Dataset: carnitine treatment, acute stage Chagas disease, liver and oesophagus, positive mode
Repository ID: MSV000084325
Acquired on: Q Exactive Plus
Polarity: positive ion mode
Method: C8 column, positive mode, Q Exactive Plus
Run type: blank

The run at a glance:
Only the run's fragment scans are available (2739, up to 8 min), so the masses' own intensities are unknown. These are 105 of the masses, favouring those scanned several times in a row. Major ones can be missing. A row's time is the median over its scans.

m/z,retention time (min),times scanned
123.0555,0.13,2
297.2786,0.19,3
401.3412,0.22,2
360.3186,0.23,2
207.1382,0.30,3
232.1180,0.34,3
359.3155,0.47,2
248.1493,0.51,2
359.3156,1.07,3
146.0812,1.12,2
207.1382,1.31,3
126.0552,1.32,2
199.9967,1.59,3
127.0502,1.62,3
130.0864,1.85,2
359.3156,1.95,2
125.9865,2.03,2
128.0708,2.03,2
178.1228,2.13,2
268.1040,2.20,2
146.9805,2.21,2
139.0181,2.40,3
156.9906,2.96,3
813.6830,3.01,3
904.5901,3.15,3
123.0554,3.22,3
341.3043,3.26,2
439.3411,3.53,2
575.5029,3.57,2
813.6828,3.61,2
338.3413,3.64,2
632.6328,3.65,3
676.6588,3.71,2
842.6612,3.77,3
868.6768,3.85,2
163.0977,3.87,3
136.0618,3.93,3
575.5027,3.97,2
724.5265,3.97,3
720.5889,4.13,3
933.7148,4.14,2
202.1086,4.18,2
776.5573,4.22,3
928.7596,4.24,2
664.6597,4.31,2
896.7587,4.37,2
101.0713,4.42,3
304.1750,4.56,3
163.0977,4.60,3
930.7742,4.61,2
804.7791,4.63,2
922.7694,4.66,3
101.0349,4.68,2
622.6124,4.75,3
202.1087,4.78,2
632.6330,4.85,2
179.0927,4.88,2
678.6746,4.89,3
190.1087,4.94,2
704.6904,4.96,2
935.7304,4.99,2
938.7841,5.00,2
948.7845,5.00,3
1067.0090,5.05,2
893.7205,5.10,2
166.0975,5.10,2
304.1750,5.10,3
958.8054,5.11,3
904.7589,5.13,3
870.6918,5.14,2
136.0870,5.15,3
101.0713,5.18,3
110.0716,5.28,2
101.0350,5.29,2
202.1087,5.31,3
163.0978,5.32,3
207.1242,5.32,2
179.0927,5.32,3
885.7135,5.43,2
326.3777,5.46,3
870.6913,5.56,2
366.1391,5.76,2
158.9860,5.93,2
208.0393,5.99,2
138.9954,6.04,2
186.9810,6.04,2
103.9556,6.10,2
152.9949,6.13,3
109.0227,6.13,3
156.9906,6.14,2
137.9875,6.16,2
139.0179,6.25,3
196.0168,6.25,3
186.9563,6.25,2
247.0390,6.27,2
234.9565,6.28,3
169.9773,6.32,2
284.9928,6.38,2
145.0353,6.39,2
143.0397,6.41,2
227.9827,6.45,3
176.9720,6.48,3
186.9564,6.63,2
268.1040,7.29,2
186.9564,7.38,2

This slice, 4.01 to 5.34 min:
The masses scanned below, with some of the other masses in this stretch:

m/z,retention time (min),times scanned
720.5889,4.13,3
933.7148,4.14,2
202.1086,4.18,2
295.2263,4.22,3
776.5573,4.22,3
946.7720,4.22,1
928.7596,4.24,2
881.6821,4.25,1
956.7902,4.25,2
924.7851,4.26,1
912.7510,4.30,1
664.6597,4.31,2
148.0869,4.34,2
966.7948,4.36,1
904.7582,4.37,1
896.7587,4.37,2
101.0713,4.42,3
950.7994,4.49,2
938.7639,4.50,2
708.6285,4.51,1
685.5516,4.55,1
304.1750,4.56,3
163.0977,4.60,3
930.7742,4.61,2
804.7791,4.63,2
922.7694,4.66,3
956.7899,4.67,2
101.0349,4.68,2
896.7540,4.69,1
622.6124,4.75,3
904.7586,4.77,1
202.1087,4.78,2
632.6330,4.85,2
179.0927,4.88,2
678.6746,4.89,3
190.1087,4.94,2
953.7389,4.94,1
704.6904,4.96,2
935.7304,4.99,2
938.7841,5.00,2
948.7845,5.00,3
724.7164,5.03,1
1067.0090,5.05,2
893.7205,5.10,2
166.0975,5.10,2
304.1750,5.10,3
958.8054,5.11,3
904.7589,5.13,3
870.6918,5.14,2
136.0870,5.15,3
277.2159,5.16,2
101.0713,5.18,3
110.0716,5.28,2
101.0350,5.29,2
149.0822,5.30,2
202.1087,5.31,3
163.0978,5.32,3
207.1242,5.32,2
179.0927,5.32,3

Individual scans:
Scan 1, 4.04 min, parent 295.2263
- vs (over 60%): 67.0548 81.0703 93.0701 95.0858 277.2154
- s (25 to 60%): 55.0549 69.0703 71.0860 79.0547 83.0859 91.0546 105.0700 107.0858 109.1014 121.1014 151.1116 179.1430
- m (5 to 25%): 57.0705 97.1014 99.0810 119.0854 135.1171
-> The ion is C18H31O3+. Estimated probability 1.00.
Peak assignments:
- 179.1430 C12H19O+
- 151.1116 C10H15O+
- 135.1171 C10H15+
- 119.0854 C9H11+
- 109.1014 C8H13+
- 107.0858 C8H11+
- 105.0700 C8H9+
- 99.0810 C6H11O+
- 97.1014 C7H13+
- 95.0858 C7H11+
- 93.0701 C7H9+
- 91.0546 C7H7+
- 83.0859 C6H11+
- 81.0703 C6H9+
- 79.0547 C6H7+
- 71.0860 C5H11+
- 69.0703 C5H9+
- 67.0548 C5H7+
- 57.0705 C4H9+
- 55.0549 C4H7+

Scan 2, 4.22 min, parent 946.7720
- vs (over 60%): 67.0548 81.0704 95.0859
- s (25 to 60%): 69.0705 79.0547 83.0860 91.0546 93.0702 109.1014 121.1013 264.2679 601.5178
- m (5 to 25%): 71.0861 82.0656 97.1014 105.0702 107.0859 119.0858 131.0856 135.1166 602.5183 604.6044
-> Low-mass fragments fit 135.1166 C10H15+, 131.0856 C10H11+, 119.0858 C9H11+, 109.1014 C8H13+, 107.0859 C8H11+, 105.0702 C8H9+, 97.1014 C7H13+, 95.0859 C7H11+, 93.0702 C7H9+, 91.0546 C7H7+, 83.0860 C6H11+, 82.0656 C5H8N+, 81.0704 C6H9+, 79.0547 C6H7+, 71.0861 C5H11+, 69.0705 C5H9+, 67.0548 C5H7+.

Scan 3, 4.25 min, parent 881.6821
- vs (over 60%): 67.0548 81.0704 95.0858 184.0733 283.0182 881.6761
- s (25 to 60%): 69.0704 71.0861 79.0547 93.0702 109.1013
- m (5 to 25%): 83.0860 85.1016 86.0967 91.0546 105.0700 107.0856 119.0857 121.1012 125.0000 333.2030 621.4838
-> Low-mass fragments fit 119.0857 C9H11+, 109.1013 C8H13+, 107.0856 C8H11+, 105.0700 C8H9+, 95.0858 C7H11+, 93.0702 C7H9+, 91.0546 C7H7+, 86.0967 C5H12N+, 85.1016 C6H13+, 83.0860 C6H11+, 81.0704 C6H9+, 79.0547 C6H7+, 71.0861 C5H11+, 69.0704 C5H9+, 67.0548 C5H7+.

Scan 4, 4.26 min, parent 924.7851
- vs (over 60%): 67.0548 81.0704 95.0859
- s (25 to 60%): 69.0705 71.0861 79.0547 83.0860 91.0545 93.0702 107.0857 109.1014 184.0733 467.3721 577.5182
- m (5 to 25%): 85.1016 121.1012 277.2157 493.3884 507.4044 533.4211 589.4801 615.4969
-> Low-mass fragments fit 109.1014 C8H13+, 107.0857 C8H11+, 95.0859 C7H11+, 93.0702 C7H9+, 91.0545 C7H7+, 85.1016 C6H13+, 83.0860 C6H11+, 81.0704 C6H9+, 79.0547 C6H7+, 71.0861 C5H11+, 69.0705 C5H9+, 67.0548 C5H7+.

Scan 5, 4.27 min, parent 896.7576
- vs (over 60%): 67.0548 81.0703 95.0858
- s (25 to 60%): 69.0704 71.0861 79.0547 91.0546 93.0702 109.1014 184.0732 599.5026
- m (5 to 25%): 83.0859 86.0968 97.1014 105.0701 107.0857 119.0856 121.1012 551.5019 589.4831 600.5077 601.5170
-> Low-mass fragments fit 119.0856 C9H11+, 109.1014 C8H13+, 107.0857 C8H11+, 105.0701 C8H9+, 97.1014 C7H13+, 95.0858 C7H11+, 93.0702 C7H9+, 91.0546 C7H7+, 86.0968 C5H12N+, 83.0859 C6H11+, 81.0703 C6H9+, 79.0547 C6H7+, 71.0861 C5H11+, 69.0704 C5H9+, 67.0548 C5H7+.

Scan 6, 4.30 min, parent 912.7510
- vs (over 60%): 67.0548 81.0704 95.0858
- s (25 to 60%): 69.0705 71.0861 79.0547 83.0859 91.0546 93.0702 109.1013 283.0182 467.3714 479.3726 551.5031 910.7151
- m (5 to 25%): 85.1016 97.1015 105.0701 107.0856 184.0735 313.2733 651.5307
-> Low-mass fragments fit 109.1013 C8H13+, 107.0856 C8H11+, 105.0701 C8H9+, 97.1015 C7H13+, 95.0858 C7H11+, 93.0702 C7H9+, 91.0546 C7H7+, 85.1016 C6H13+, 83.0859 C6H11+, 81.0704 C6H9+, 79.0547 C6H7+, 71.0861 C5H11+, 69.0705 C5H9+, 67.0548 C5H7+.

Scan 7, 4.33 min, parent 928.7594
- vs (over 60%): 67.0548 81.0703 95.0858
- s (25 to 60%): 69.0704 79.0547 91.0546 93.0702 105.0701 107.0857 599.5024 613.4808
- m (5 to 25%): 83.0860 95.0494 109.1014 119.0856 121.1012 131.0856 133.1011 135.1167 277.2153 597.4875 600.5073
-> Best ion formula, uncertain: C57H102NO8+.
Peak assignments:
- 599.5024 C39H67O4+
- 597.4875 C39H65O4+
- 135.1167 C10H15+
- 133.1011 C10H13+
- 131.0856 C10H11+
- 119.0856 C9H11+
- 109.1014 C8H13+
- 107.0857 C8H11+
- 105.0701 C8H9+
- 95.0858 C7H11+
- 95.0494 C6H7O+
- 93.0702 C7H9+
- 91.0546 C7H7+
- 83.0860 C6H11+
- 81.0703 C6H9+
- 79.0547 C6H7+
- 69.0704 C5H9+
- 67.0548 C5H7+

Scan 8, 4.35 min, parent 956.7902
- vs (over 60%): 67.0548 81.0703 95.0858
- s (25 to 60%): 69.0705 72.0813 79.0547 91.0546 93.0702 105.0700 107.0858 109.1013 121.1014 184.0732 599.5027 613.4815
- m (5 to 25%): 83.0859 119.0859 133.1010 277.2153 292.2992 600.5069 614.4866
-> Low-mass fragments fit 133.1010 C10H13+, 119.0859 C9H11+, 109.1013 C8H13+, 107.0858 C8H11+, 105.0700 C8H9+, 95.0858 C7H11+, 93.0702 C7H9+, 91.0546 C7H7+, 83.0859 C6H11+, 81.0703 C6H9+, 79.0547 C6H7+, 72.0813 C4H10N+, 69.0705 C5H9+, 67.0548 C5H7+.

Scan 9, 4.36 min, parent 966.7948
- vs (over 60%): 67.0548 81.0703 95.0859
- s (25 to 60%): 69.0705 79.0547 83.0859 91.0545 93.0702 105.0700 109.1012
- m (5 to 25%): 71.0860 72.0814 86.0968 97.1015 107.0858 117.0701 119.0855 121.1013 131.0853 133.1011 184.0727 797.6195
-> Low-mass fragments fit 133.1011 C10H13+, 131.0853 C10H11+, 119.0855 C9H11+, 117.0701 C9H9+, 109.1012 C8H13+, 107.0858 C8H11+, 105.0700 C8H9+, 97.1015 C7H13+, 95.0859 C7H11+, 93.0702 C7H9+, 91.0545 C7H7+, 86.0968 C5H12N+, 83.0859 C6H11+, 81.0703 C6H9+, 79.0547 C6H7+, 72.0814 C4H10N+, 71.0860 C5H11+, 69.0705 C5H9+, 67.0548 C5H7+.

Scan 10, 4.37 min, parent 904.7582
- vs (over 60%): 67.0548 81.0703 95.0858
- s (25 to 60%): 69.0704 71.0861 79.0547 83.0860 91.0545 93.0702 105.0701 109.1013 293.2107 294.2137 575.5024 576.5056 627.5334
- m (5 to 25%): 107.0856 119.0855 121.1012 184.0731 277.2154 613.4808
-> Best ion formula, uncertain: C55H102NO8+.
Peak assignments:
- 293.2107 C18H29O3+
- 119.0855 C9H11+
- 109.1013 C8H13+
- 107.0856 C8H11+
- 105.0701 C8H9+
- 95.0858 C7H11+
- 93.0702 C7H9+
- 91.0545 C7H7+
- 83.0860 C6H11+
- 81.0703 C6H9+
- 79.0547 C6H7+
- 71.0861 C5H11+
- 69.0704 C5H9+
- 67.0548 C5H7+

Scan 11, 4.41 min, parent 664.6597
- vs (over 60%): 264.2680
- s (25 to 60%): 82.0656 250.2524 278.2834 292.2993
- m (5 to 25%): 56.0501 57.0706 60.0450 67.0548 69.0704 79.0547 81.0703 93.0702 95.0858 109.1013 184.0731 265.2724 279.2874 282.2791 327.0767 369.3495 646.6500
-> Cer 43:1;O2, C43H85NO3, [M+H]+; ceramide by its class-specific fragments. Only the total of carbons and double bonds is known.
Peak assignments:
- 646.6500 C43H84NO2+ (loss of H2O)
- 282.2791 C18H36NO+
- 109.1013 C8H13+
- 95.0858 C7H11+
- 93.0702 C7H9+
- 82.0656 C5H8N+
- 81.0703 C6H9+
- 79.0547 C6H7+
- 69.0704 C5H9+
- 67.0548 C5H7+
- 60.0450 C2H6NO+
- 57.0706 C4H9+
- 56.0501 C3H6N+

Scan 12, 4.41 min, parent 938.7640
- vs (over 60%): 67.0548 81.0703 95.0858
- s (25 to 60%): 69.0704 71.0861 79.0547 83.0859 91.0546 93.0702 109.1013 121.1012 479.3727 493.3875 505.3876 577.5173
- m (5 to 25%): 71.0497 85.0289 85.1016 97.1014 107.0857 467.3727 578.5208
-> Low-mass fragments fit 109.1013 C8H13+, 107.0857 C8H11+, 97.1014 C7H13+, 95.0858 C7H11+, 93.0702 C7H9+, 91.0546 C7H7+, 85.1016 C6H13+, 85.0289 C4H5O2+, 83.0859 C6H11+, 81.0703 C6H9+, 79.0547 C6H7+, 71.0861 C5H11+, 71.0497 C4H7O+, 69.0704 C5H9+, 67.0548 C5H7+.

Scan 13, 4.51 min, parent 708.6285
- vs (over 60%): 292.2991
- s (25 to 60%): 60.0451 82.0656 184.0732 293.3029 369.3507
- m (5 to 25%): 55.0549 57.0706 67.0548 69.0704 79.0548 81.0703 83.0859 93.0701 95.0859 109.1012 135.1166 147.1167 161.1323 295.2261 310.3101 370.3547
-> Low-mass fragments fit 161.1323 C12H17+, 147.1167 C11H15+, 135.1166 C10H15+, 109.1012 C8H13+, 95.0859 C7H11+, 93.0701 C7H9+, 83.0859 C6H11+, 82.0656 C5H8N+, 81.0703 C6H9+, 79.0548 C6H7+, 69.0704 C5H9+, 67.0548 C5H7+, 60.0451 C2H6NO+, 57.0706 C4H9+, 55.0549 C4H7+.

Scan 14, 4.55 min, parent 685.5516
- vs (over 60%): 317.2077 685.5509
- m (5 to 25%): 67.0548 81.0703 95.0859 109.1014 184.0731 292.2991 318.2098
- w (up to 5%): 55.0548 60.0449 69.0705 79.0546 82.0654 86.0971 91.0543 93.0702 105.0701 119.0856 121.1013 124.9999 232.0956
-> Best ion formula, uncertain: C42H78KO4+. This ion alone may not settle the call.

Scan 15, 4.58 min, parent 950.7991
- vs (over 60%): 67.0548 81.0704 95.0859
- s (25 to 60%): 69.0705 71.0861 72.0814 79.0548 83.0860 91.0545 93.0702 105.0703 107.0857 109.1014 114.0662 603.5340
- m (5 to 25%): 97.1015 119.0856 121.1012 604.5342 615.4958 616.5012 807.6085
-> Best ion formula, uncertain: C57H108NO9+. Estimated probability 0.55.
Peak assignments:
- 603.5340 C39H71O4+
- 119.0856 C9H11+
- 109.1014 C8H13+
- 107.0857 C8H11+
- 105.0703 C8H9+
- 97.1015 C7H13+
- 95.0859 C7H11+
- 93.0702 C7H9+
- 91.0545 C7H7+
- 83.0860 C6H11+
- 81.0704 C6H9+
- 79.0548 C6H7+
- 71.0861 C5H11+
- 69.0705 C5H9+
- 67.0548 C5H7+

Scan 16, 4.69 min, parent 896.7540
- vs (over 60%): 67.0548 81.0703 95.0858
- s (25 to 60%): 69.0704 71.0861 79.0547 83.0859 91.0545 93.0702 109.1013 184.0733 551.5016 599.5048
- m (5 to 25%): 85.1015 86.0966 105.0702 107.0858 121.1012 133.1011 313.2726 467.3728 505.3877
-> Low-mass fragments fit 133.1011 C10H13+, 109.1013 C8H13+, 107.0858 C8H11+, 105.0702 C8H9+, 95.0858 C7H11+, 93.0702 C7H9+, 91.0545 C7H7+, 86.0966 C5H12N+, 85.1015 C6H13+, 83.0859 C6H11+, 81.0703 C6H9+, 79.0547 C6H7+, 71.0861 C5H11+, 69.0704 C5H9+, 67.0548 C5H7+.

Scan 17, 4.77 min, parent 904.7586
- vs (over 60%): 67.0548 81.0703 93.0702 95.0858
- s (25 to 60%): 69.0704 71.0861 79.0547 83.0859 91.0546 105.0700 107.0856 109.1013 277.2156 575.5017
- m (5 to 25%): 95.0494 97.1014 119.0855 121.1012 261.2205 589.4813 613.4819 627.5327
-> Best ion formula, uncertain: C55H102NO8+.
Peak assignments:
- 119.0855 C9H11+
- 109.1013 C8H13+
- 107.0856 C8H11+
- 105.0700 C8H9+
- 97.1014 C7H13+
- 95.0858 C7H11+
- 95.0494 C6H7O+
- 93.0702 C7H9+
- 91.0546 C7H7+
- 83.0859 C6H11+
- 81.0703 C6H9+
- 79.0547 C6H7+
- 71.0861 C5H11+
- 69.0704 C5H9+
- 67.0548 C5H7+

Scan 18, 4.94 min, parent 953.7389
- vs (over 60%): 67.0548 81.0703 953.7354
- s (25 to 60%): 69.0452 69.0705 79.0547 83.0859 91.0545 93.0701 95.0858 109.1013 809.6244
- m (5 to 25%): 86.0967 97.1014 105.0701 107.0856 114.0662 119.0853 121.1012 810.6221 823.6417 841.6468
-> Low-mass fragments fit 119.0853 C9H11+, 114.0662 C4H8N3O+, 109.1013 C8H13+, 107.0856 C8H11+, 105.0701 C8H9+, 97.1014 C7H13+, 95.0858 C7H11+, 93.0701 C7H9+, 91.0545 C7H7+, 86.0967 C5H12N+, 83.0859 C6H11+, 81.0703 C6H9+, 79.0547 C6H7+, 69.0705 C5H9+, 69.0452 C3H5N2+, 67.0548 C5H7+.

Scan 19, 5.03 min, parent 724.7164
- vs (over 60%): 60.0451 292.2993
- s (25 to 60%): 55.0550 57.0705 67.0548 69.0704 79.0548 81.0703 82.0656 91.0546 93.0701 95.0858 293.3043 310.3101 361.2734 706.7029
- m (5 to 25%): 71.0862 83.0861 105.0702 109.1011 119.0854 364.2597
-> Best ion formula, uncertain: C46H94NO4+. This ion alone may not settle the call. Estimated probability 0.55.
Peak assignments:
- 310.3101 C20H40NO+
- 119.0854 C9H11+
- 109.1011 C8H13+
- 105.0702 C8H9+
- 95.0858 C7H11+
- 93.0701 C7H9+
- 91.0546 C7H7+
- 83.0861 C6H11+
- 82.0656 C5H8N+
- 81.0703 C6H9+
- 79.0548 C6H7+
- 71.0862 C5H11+
- 69.0704 C5H9+
- 67.0548 C5H7+
- 60.0451 C2H6NO+
- 57.0705 C4H9+
- 55.0550 C4H7+

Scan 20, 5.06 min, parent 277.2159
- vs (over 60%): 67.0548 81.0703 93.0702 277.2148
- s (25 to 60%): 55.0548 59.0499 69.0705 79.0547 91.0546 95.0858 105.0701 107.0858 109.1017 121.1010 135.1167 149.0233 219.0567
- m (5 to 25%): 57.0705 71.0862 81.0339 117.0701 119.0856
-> C18H28O2, [M+H]+: FA 18:4 or an isomer (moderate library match). The chain is known only by its carbons and double bonds. Belongs to fatty acid.
Peak assignments:
- 277.2148 C18H29O2+ (precursor)
- 135.1167 C10H15+
- 119.0856 C9H11+
- 117.0701 C9H9+
- 109.1017 C8H13+
- 107.0858 C8H11+
- 105.0701 C8H9+
- 95.0858 C7H11+
- 93.0702 C7H9+
- 91.0546 C7H7+
- 81.0703 C6H9+
- 81.0339 C5H5O+
- 79.0547 C6H7+
- 71.0862 C5H11+
- 69.0705 C5H9+
- 67.0548 C5H7+
- 57.0705 C4H9+
- 55.0548 C4H7+

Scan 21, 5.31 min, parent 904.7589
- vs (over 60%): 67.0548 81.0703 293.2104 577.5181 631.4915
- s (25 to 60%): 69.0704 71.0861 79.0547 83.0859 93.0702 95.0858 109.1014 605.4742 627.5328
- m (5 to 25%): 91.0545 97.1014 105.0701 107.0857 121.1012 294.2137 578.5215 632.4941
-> The ion is C55H102NO8+. Estimated probability 0.94. Likely class: Glycerolipids.
Peak assignments:
- 109.1014 C8H13+
- 107.0857 C8H11+
- 105.0701 C8H9+
- 97.1014 C7H13+
- 95.0858 C7H11+
- 93.0702 C7H9+
- 91.0545 C7H7+
- 83.0859 C6H11+
- 81.0703 C6H9+
- 79.0547 C6H7+
- 71.0861 C5H11+
- 69.0704 C5H9+
- 67.0548 C5H7+

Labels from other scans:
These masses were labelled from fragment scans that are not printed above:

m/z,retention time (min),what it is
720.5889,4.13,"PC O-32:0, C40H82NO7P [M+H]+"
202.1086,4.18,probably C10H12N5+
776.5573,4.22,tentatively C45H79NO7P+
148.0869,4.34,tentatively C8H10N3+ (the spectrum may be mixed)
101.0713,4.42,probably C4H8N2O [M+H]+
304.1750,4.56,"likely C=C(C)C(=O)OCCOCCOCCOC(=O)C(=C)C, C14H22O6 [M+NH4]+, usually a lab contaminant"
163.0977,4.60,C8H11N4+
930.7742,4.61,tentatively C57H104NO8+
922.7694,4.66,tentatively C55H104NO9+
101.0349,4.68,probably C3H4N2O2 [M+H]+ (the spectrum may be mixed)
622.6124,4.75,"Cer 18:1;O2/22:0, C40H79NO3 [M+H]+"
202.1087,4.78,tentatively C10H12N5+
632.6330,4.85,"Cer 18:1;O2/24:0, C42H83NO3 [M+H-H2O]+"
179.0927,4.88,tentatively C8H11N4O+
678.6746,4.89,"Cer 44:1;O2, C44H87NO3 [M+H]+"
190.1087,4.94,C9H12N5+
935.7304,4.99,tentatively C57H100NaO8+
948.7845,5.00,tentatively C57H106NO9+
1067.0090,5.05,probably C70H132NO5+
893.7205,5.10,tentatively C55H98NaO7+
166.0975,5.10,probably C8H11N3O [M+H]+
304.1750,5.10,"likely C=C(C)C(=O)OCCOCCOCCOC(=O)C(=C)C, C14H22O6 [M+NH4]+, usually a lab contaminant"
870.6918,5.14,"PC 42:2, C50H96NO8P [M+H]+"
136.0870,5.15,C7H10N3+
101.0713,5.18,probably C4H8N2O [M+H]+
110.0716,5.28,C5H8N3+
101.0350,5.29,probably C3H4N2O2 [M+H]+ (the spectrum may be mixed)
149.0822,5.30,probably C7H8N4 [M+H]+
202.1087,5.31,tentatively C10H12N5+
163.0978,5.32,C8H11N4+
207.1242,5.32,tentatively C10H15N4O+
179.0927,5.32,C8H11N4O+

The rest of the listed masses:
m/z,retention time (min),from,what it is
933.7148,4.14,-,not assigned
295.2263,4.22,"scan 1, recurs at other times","C18H31O3+ (perhaps background, or a peak's tail)"
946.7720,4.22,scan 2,not assigned
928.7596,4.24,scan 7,tentatively C57H102NO8+
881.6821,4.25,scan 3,not assigned
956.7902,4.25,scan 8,not assigned
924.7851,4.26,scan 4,not assigned
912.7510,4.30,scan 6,not assigned
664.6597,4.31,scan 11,"Cer 43:1;O2, C43H85NO3 [M+H]+"
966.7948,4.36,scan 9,not assigned
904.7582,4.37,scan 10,tentatively C55H102NO8+
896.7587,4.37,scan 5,not assigned
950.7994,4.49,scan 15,tentatively C57H108NO9+
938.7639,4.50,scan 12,not assigned
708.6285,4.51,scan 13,not assigned
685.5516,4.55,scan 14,tentatively C42H78KO4+
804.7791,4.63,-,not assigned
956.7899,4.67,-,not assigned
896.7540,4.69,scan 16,not assigned
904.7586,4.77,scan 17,tentatively C55H102NO8+
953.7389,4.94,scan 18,not assigned
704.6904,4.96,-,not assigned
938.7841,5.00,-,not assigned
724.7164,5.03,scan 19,tentatively C46H94NO4+
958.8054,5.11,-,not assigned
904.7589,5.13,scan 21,C55H102NO8+
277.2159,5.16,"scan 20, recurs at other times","tentatively FA 18:4 or an isomer, C18H28O2 [M+H]+ (perhaps background, or a peak's tail)"